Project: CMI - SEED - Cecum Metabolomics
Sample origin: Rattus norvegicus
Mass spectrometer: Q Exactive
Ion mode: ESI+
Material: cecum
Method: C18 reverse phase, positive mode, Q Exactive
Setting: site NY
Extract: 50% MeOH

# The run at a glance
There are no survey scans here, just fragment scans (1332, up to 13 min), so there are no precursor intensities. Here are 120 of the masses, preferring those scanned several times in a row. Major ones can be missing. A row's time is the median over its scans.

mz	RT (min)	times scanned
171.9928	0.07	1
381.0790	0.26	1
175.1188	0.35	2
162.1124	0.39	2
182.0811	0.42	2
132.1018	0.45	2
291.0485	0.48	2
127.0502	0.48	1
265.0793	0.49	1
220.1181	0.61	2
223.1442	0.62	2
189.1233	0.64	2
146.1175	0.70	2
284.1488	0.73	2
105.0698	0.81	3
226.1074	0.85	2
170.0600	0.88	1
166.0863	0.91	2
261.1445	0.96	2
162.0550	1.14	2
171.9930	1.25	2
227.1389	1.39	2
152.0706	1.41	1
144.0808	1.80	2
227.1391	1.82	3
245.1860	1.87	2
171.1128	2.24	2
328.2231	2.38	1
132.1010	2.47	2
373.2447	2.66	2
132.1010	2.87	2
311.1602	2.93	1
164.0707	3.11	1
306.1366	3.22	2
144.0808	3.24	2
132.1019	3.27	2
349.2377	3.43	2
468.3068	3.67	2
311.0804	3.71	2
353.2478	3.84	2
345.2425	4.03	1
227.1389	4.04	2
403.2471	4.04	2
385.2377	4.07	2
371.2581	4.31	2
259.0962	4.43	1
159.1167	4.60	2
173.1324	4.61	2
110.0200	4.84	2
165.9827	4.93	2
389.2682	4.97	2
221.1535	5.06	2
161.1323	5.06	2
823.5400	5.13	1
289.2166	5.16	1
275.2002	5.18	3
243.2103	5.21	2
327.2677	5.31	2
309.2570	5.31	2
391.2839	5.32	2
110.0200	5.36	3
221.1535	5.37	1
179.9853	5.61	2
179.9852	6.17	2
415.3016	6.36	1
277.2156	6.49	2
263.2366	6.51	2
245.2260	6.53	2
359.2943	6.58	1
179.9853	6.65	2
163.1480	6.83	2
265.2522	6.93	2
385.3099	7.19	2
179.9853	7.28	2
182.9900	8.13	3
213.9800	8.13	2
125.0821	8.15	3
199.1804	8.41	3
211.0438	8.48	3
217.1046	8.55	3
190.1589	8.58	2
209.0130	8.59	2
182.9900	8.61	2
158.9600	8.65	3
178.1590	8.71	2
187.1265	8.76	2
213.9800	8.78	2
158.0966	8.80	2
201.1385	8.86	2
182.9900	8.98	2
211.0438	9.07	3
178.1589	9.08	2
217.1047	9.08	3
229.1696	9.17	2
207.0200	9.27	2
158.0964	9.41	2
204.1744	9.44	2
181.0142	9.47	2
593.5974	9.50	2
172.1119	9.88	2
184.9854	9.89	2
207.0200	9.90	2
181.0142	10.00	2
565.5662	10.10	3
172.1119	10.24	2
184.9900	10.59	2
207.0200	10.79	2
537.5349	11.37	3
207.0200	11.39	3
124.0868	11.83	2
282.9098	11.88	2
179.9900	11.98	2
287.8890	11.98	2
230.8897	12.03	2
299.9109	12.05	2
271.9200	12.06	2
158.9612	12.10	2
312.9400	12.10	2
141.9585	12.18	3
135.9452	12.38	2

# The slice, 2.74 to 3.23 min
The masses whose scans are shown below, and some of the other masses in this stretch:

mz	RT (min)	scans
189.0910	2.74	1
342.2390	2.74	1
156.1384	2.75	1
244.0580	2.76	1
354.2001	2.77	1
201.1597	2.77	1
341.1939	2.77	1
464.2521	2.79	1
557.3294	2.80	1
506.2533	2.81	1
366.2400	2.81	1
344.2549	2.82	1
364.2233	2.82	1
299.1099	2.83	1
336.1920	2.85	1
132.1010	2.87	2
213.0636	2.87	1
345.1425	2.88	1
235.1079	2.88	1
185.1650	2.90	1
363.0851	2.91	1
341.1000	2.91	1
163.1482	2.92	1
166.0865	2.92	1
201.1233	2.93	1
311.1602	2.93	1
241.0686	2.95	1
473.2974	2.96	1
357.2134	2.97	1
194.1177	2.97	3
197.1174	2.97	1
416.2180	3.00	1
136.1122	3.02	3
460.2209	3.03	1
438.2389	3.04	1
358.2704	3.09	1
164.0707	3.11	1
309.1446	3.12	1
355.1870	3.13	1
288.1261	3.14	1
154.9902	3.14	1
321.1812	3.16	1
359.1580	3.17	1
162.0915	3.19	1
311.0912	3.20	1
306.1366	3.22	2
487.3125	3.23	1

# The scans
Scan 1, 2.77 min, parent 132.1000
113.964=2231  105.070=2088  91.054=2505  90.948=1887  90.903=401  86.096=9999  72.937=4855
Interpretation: C6H14NO2+; most likely C6H13NO2 as [M+H]+. No structure assigned. Much of the strong signal is not assigned to this ion.

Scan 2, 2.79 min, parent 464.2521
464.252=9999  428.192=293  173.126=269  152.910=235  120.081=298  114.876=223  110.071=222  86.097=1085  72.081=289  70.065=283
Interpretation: C25H35N3NaO4+; most likely C25H35N3O4 as [M+Na]+. No structure assigned. Class: Phenols. Another ion of the same compound would help confirm this.
Peaks:
464.252 = precursor
120.081 = C8H10N+
110.071 = C5H8N3+
86.097 = C5H12N+
72.081 = C4H10N+
70.065 = C4H8N+

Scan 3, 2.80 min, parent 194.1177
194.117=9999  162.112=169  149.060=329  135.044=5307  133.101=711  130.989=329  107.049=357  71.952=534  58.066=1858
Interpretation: C11H16NO2+; most likely C11H16NO2 as [M]+. No structure assigned.
Peaks:
194.117 = precursor
149.060 = C9H9O2+
135.044 = C8H7O2+
133.101 = C10H13+
107.049 = C7H7O+
58.066 = C3H8N+
Ranked candidates for C11H16NO2 [M]+:
(4-carboxyphenyl)methyl-trimethylazanium, C[N+](C)(C)Cc1ccc(C(=O)O)cc1 0.48
(3-carboxyphenyl)methyl-trimethylazanium, C[N+](C)(C)Cc1cccc(C(=O)O)c1 0.03
none of these 0.49

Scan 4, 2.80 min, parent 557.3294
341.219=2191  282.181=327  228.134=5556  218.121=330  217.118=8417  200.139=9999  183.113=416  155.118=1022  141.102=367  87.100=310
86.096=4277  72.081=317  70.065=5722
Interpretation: C25H45N6O8+; most likely C25H44N6O8 as [M+H]+. No structure assigned.
Peaks:
341.219 = C16H29N4O4+
228.134 = C10H18N3O3+
217.118 = C9H17N2O4+
200.139 = C9H18N3O2+
183.113 = C9H15N2O2+
155.118 = C8H15N2O+
86.096 = C5H12N+
70.065 = C4H8N+

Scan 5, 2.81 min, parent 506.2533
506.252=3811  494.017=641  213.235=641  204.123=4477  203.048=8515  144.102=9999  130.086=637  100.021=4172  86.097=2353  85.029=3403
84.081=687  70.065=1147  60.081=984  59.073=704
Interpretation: By mass alone: 144.102 C7H14NO2+, 130.086 C6H12NO2+, 86.097 C5H12N+, 85.029 C4H5O2+, 84.081 C5H10N+, 70.065 C4H8N+, 60.081 C3H10N+. No confident formula. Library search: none.

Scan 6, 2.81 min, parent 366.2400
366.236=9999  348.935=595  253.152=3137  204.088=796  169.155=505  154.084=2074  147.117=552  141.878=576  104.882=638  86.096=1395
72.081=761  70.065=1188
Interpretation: By mass alone: 147.117 C11H15+, 86.096 C5H12N+, 72.081 C4H10N+, 70.065 C4H8N+. No confident formula. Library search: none.

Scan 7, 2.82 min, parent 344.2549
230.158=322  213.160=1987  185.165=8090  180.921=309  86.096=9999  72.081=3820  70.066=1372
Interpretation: C17H34N3O4+; most likely C17H33N3O4 as [M+H]+. No structure assigned.
Peaks:
213.160 = C11H21N2O2+
185.165 = C10H21N2O+
86.096 = C5H12N+
72.081 = C4H10N+
70.066 = C4H8N+
Ranked candidates for C17H33N3O4 [M+H]+:
Val-Ile-Ile, CCC(C)C(NC(=O)C(NC(=O)C(N)C(C)C)C(C)CC)C(=O)O 0.06
Val-Ile-Leu, CCC(C)C(NC(=O)C(N)C(C)C)C(=O)NC(CC(C)C)C(=O)O 0.04
Val-Leu-Ile, CCC(C)C(NC(=O)C(CC(C)C)NC(=O)C(N)C(C)C)C(=O)O 0.03
none of these 0.87

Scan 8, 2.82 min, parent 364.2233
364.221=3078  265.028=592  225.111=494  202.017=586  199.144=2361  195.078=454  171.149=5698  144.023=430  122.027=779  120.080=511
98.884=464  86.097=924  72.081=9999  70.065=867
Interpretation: Likely Val-Val-Phe, CC(C)C(N)C(=O)NC(C(=O)NC(Cc1ccccc1)C(=O)O)C(C)C or a close isomer (C19H29N3O4, [M+H]+).
Peaks:
364.221 = precursor
225.111 = C12H17O4+
199.144 = C10H19N2O2+
171.149 = C9H19N2O+
120.080 = C8H10N+
86.097 = C5H12N+
72.081 = C4H10N+
70.065 = C4H8N+

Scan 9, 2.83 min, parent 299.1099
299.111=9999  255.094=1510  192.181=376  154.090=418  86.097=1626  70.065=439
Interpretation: By mass alone: 86.097 C5H12N+, 70.065 C4H8N+. No confident formula. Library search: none.

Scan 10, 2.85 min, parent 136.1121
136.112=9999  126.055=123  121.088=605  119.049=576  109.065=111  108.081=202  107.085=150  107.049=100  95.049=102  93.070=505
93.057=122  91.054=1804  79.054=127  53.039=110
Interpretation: The ion is C9H14N+.
Peaks:
136.112 = precursor
121.088 = C8H11N+•
108.081 = C7H10N+
107.085 = C8H11+
93.070 = C7H9+
91.054 = C7H7+
79.054 = C6H7+
53.039 = C4H5+

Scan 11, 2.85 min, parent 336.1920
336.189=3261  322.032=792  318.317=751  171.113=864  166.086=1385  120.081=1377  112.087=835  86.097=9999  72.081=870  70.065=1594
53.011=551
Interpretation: [M+H]+ of C17H25N3O4; a weak lead is Ile-Gly-Phe, CCC(C)C(N)C(=O)NCC(=O)NC(Cc1ccccc1)C(=O)O or something close to it. Class: Polypeptides.
Peaks:
336.189 = precursor
171.113 = C8H15N2O2+
166.086 = C9H12NO2+
120.081 = C8H10N+
112.087 = C5H10N3+
86.097 = C5H12N+
72.081 = C4H10N+
70.065 = C4H8N+

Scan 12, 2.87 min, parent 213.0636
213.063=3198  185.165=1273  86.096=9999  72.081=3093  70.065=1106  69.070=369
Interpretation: Best ion formula, uncertain: C10H10N2NaO2+. Another ion of the same compound would help confirm this. Much of the strong signal is not assigned to this ion.

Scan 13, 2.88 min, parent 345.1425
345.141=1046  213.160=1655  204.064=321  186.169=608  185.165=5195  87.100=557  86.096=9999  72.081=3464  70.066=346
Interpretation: By mass alone: 86.096 C5H12N+, 72.081 C4H10N+. No confident formula. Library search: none.

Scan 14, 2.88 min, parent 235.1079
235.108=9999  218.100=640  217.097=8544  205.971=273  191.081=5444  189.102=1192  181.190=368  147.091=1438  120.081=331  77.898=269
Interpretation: Tentatively 4-(2-hydroxyethyl)-6,7-dimethyl-1H-quinoxaline-2,3-dione, Cc1cc2[nH]c(=O)c(=O)n(CCO)c2cc1C (C12H14N2O3, [M+H]+).
Peaks:
235.108 = precursor
217.097 = C12H13N2O2+
191.081 = C10H11N2O2+
189.102 = C11H13N2O+
147.091 = C9H11N2+
Ranked candidates for C12H14N2O3 [M+H]+:
4-(2-hydroxyethyl)-6,7-dimethyl-1H-quinoxaline-2,3-dione, Cc1cc2[nH]c(=O)c(=O)n(CCO)c2cc1C 0.55
none of these 0.45

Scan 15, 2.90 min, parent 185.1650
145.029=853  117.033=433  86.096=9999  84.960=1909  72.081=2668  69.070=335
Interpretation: The ion is C10H21N2O+. Class: Carboxylic acids and derivatives.
Peaks:
86.096 = C5H12N+
72.081 = C4H10N+

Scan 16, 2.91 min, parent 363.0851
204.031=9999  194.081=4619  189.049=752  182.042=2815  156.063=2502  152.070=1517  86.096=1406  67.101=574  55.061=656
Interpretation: By mass alone: 152.070 C8H10NO2+, 86.096 C5H12N+. No confident formula. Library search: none.

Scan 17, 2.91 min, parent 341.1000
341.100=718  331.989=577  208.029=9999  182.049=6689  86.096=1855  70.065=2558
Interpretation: By mass alone: 86.096 C5H12N+, 70.065 C4H8N+. No confident formula. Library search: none.

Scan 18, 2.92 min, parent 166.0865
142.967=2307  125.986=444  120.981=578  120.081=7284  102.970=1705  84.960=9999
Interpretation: The ion is C9H12NO2+. Much of the strong signal is not assigned to this ion.

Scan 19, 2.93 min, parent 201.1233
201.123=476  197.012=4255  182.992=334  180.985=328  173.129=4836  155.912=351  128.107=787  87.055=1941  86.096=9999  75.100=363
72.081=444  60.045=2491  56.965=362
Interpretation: C9H17N2O3+; most likely C9H16N2O3 as [M+H]+. No structure assigned.
Peaks:
201.123 = precursor
173.129 = C8H17N2O2+
128.107 = C7H14NO+
87.055 = C3H7N2O+
86.096 = C5H12N+
72.081 = C4H10N+
60.045 = C2H6NO+
Ranked candidates for C9H16N2O3 [M+H]+:
Cyclo-(Ile-Ser), CCC(C)C1NC(=O)C(CO)NC1=O 0.21
CC(C)CC1N=C(O)C(CO)N=C1O 0.19
none of these 0.60

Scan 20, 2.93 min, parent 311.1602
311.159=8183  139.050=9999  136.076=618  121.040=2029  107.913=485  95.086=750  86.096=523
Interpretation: Ranked ion formulas (unconfirmed): C15H23N2O5+ 0.90. Top candidate: [M+H]+ of C15H22N2O5. Assuming C15H23N2O5+: fragment formulas: 139.050 C6H7N2O2+, 136.076 C8H10NO+, 121.040 C6H5N2O+, 95.086 C7H11+, 86.096 C5H12N+. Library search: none.

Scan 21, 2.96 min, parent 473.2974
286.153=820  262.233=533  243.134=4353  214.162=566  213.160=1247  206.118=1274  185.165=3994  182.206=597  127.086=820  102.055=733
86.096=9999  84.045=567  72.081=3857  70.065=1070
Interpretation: C22H41N4O7+; most likely C22H40N4O7 as [M+H]+. No structure assigned.
Peaks:
243.134 = C11H19N2O4+
213.160 = C11H21N2O2+
206.118 = C12H16NO2+
185.165 = C10H21N2O+
127.086 = C6H11N2O+
102.055 = C4H8NO2+
86.096 = C5H12N+
84.045 = C4H6NO+
72.081 = C4H10N+
70.065 = C4H8N+

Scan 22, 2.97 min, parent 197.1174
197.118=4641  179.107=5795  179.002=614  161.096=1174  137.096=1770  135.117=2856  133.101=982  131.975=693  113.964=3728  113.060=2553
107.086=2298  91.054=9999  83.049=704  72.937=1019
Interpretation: Tentatively Loliolide, CC1(C)CC(O)CC2(C)OC(=O)C=C12 (C11H16O3, [M+H]+).
Peaks:
197.118 = precursor
179.107 = C11H15O2+
161.096 = C11H13O+
137.096 = C9H13O+
135.117 = C10H15+
133.101 = C10H13+
113.060 = C6H9O2+
107.086 = C8H11+
91.054 = C7H7+
83.049 = C5H7O+
Ranked candidates for C11H16O3 [M+H]+:
Loliolide, CC1(C)CC(O)CC2(C)OC(=O)C=C12 0.57
9-ethyl-8-hydroxy-4-oxatricyclo[5.2.1.02,6]decan-3-one, CCC1C(O)C2CC1C1C(=O)OCC21 0.06
8-ethyl-8-hydroxy-4-oxatricyclo[5.2.1.02,6]decan-3-one, CCC1(O)CC2CC1C1COC(=O)C21 0.05
8-ethyl-9-hydroxy-4-oxatricyclo[5.2.1.02,6]decan-3-one, CCC1C(O)C2CC1C1COC(=O)C21 0.05
none of these 0.27

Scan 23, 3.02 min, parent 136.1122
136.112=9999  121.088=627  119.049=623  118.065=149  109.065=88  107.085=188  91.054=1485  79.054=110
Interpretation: The ion is C9H14N+.
Peaks:
136.112 = precursor
121.088 = C8H11N+•
107.085 = C8H11+
91.054 = C7H7+
79.054 = C6H7+

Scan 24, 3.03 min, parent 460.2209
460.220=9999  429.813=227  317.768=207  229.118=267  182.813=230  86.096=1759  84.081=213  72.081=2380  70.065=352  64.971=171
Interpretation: [M+Na]+ of C25H31N3O4; a weak lead is Dicoumaroyl Spermidine, O=C(C=Cc1ccc(O)cc1)NCCCCNCCCNC(=O)C=Cc1ccc(O)cc1 or something close to it. Another ion of the same compound would help confirm this.
Peaks:
460.220 = precursor
229.118 = C10H17N2O4+
86.096 = C5H12N+
84.081 = C5H10N+
72.081 = C4H10N+
70.065 = C4H8N+

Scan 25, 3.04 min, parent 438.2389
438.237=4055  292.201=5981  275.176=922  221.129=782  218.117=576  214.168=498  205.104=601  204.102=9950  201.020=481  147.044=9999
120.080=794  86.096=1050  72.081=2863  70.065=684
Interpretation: Appears at about the same time as scan 24, and the two masses fit one molecule, C25H31N3O4, as [M+Na]+ there and [M+H]+ here. Level 3: C25H31N3O4 | [M+H]+ | Dicoumaroyl Spermidine or isomer | O=C(C=Cc1ccc(O)cc1)NCCCCNCCCNC(=O)C=Cc1ccc(O)cc1.
Peaks:
438.237 = precursor
292.201 = C16H26N3O2+
275.176 = C16H23N2O2+
221.129 = C12H17N2O2+
204.102 = C12H14NO2+
147.044 = C9H7O2+
72.081 = C4H10N+

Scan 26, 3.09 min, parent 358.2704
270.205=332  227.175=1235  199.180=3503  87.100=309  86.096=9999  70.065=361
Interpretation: C18H36N3O4+; most likely C18H35N3O4 as [M+H]+. No structure assigned.
Peaks:
227.175 = C12H23N2O2+
199.180 = C11H23N2O+
86.096 = C5H12N+
Ranked candidates for C18H35N3O4 [M+H]+:
Leu-leu-leu, CC(C)CC(N)C(=O)NC(CC(C)C)C(=O)NC(CC(C)C)C(=O)O 0.15
Ile-Ile-Ile, CCC(C)C(N)C(=O)NC(C(=O)NC(C(=O)O)C(C)CC)C(C)CC 0.04
none of these 0.81

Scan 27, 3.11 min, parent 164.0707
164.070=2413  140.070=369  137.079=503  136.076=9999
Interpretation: Best ion formula, uncertain: C9H10NO2+. This scan alone may not settle the call.
Peaks:
164.070 = precursor
136.076 = C8H10NO+

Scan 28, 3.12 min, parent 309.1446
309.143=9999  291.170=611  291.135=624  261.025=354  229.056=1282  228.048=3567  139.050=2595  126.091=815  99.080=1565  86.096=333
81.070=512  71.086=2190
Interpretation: C15H21N2O5+; most likely C15H20N2O5 as [M+H]+. No structure assigned. This scan alone may not settle the call.
Peaks:
309.143 = precursor
139.050 = C6H7N2O2+
126.091 = C7H12NO+
99.080 = C6H11O+
86.096 = C5H12N+
81.070 = C6H9+
71.086 = C5H11+

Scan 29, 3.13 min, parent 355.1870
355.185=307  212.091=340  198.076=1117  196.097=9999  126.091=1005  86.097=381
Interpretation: By mass alone: 126.091 C7H12NO+. Ranked ion formulas (unconfirmed): C17H27N2O6+ 0.17. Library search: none.

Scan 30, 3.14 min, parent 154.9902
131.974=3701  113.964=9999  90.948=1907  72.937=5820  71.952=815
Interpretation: Reads as inorganic or metal-containing ion.

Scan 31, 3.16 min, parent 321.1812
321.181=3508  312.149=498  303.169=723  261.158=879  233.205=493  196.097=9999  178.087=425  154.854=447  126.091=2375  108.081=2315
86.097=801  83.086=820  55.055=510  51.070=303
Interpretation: Best ion formula, uncertain: C17H25N2O4+.
Peaks:
321.181 = precursor
303.169 = C17H23N2O3+
196.097 = C10H14NO3+
178.087 = C10H12NO2+
126.091 = C7H12NO+
108.081 = C7H10N+
86.097 = C5H12N+
83.086 = C6H11+
55.055 = C4H7+

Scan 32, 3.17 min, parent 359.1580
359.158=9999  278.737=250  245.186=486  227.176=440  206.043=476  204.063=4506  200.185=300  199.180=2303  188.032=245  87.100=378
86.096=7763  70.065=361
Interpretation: C17H24N2NaO5+; most likely C17H24N2O5 as [M+Na]+. No structure assigned.
Peaks:
359.158 = precursor
206.043 = C8H9NNaO4+
204.063 = C9H11NNaO3+
86.096 = C5H12N+
70.065 = C4H8N+

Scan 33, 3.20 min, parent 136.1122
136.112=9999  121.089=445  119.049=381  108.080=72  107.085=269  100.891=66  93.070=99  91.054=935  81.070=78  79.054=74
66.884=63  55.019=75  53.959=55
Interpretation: The ion is C9H14N+.
Peaks:
136.112 = precursor
121.089 = C8H11N+•
108.080 = C7H10N+
107.085 = C8H11+
93.070 = C7H9+
91.054 = C7H7+
81.070 = C6H9+
79.054 = C6H7+

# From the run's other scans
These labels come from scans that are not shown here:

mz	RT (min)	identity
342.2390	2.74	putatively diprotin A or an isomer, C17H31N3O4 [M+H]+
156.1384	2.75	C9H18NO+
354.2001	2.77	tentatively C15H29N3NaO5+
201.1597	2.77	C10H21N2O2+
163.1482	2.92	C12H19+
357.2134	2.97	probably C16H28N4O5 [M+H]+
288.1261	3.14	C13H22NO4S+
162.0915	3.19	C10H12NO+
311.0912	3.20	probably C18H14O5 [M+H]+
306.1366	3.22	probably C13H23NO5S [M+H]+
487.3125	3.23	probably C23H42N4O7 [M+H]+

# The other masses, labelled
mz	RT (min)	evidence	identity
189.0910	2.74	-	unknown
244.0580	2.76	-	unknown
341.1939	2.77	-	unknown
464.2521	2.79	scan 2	probably C25H35N3O4 [M+Na]+
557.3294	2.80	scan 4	probably C25H44N6O8 [M+H]+
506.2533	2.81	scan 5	unknown
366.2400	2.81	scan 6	unknown
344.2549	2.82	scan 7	probably C17H33N3O4 [M+H]+
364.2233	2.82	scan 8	likely Val-Val-Phe or an isomer, C19H29N3O4 [M+H]+
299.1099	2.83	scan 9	unknown
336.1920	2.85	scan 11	tentatively Ile-Gly-Phe or an isomer, C17H25N3O4 [M+H]+
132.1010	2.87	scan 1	probably C6H13NO2 [M+H]+ (the spectrum may be mixed)
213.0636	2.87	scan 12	tentatively C10H10N2NaO2+ (the spectrum may be mixed)
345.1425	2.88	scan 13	unknown
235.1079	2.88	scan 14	tentatively 4-(2-hydroxyethyl)-6,7-dimethyl-1H-quinoxaline-2,3-dione, C12H14N2O3 [M+H]+
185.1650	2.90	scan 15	C10H21N2O+
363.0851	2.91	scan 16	unknown
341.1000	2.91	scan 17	unknown
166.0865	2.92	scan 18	probably C9H12NO2+ (the spectrum may be mixed)
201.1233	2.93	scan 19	probably C9H16N2O3 [M+H]+
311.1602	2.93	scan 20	unknown
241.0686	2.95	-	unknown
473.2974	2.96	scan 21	probably C22H40N4O7 [M+H]+
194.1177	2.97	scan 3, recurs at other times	probably C11H16NO2 [M]+ (perhaps background, or a peak's tail)
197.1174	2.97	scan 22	tentatively Loliolide, C11H16O3 [M+H]+
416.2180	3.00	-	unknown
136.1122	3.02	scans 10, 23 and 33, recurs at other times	C9H14N+ (perhaps background, or a peak's tail)
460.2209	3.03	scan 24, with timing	probably [M+Na]+ of the molecule that gives 438.2389 (tentatively Dicoumaroyl Spermidine or an isomer)
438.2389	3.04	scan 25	tentatively Dicoumaroyl Spermidine or an isomer, C25H31N3O4 [M+H]+
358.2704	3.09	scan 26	probably C18H35N3O4 [M+H]+
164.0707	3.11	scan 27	tentatively C9H10NO2+
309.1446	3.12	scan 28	probably C15H20N2O5 [M+H]+
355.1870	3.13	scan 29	unknown
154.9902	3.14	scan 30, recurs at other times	probably an inorganic or metal-containing ion (perhaps background, or a peak's tail)
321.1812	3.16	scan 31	tentatively C17H25N2O4+
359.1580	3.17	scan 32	probably C17H24N2O5 [M+Na]+

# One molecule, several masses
- At 3.04 min, 2 masses probably come from one molecule, tentatively Dicoumaroyl Spermidine or an isomer (C25H31N3O4): 438.2389 [M+H]+ and 460.2209 [M+Na]+.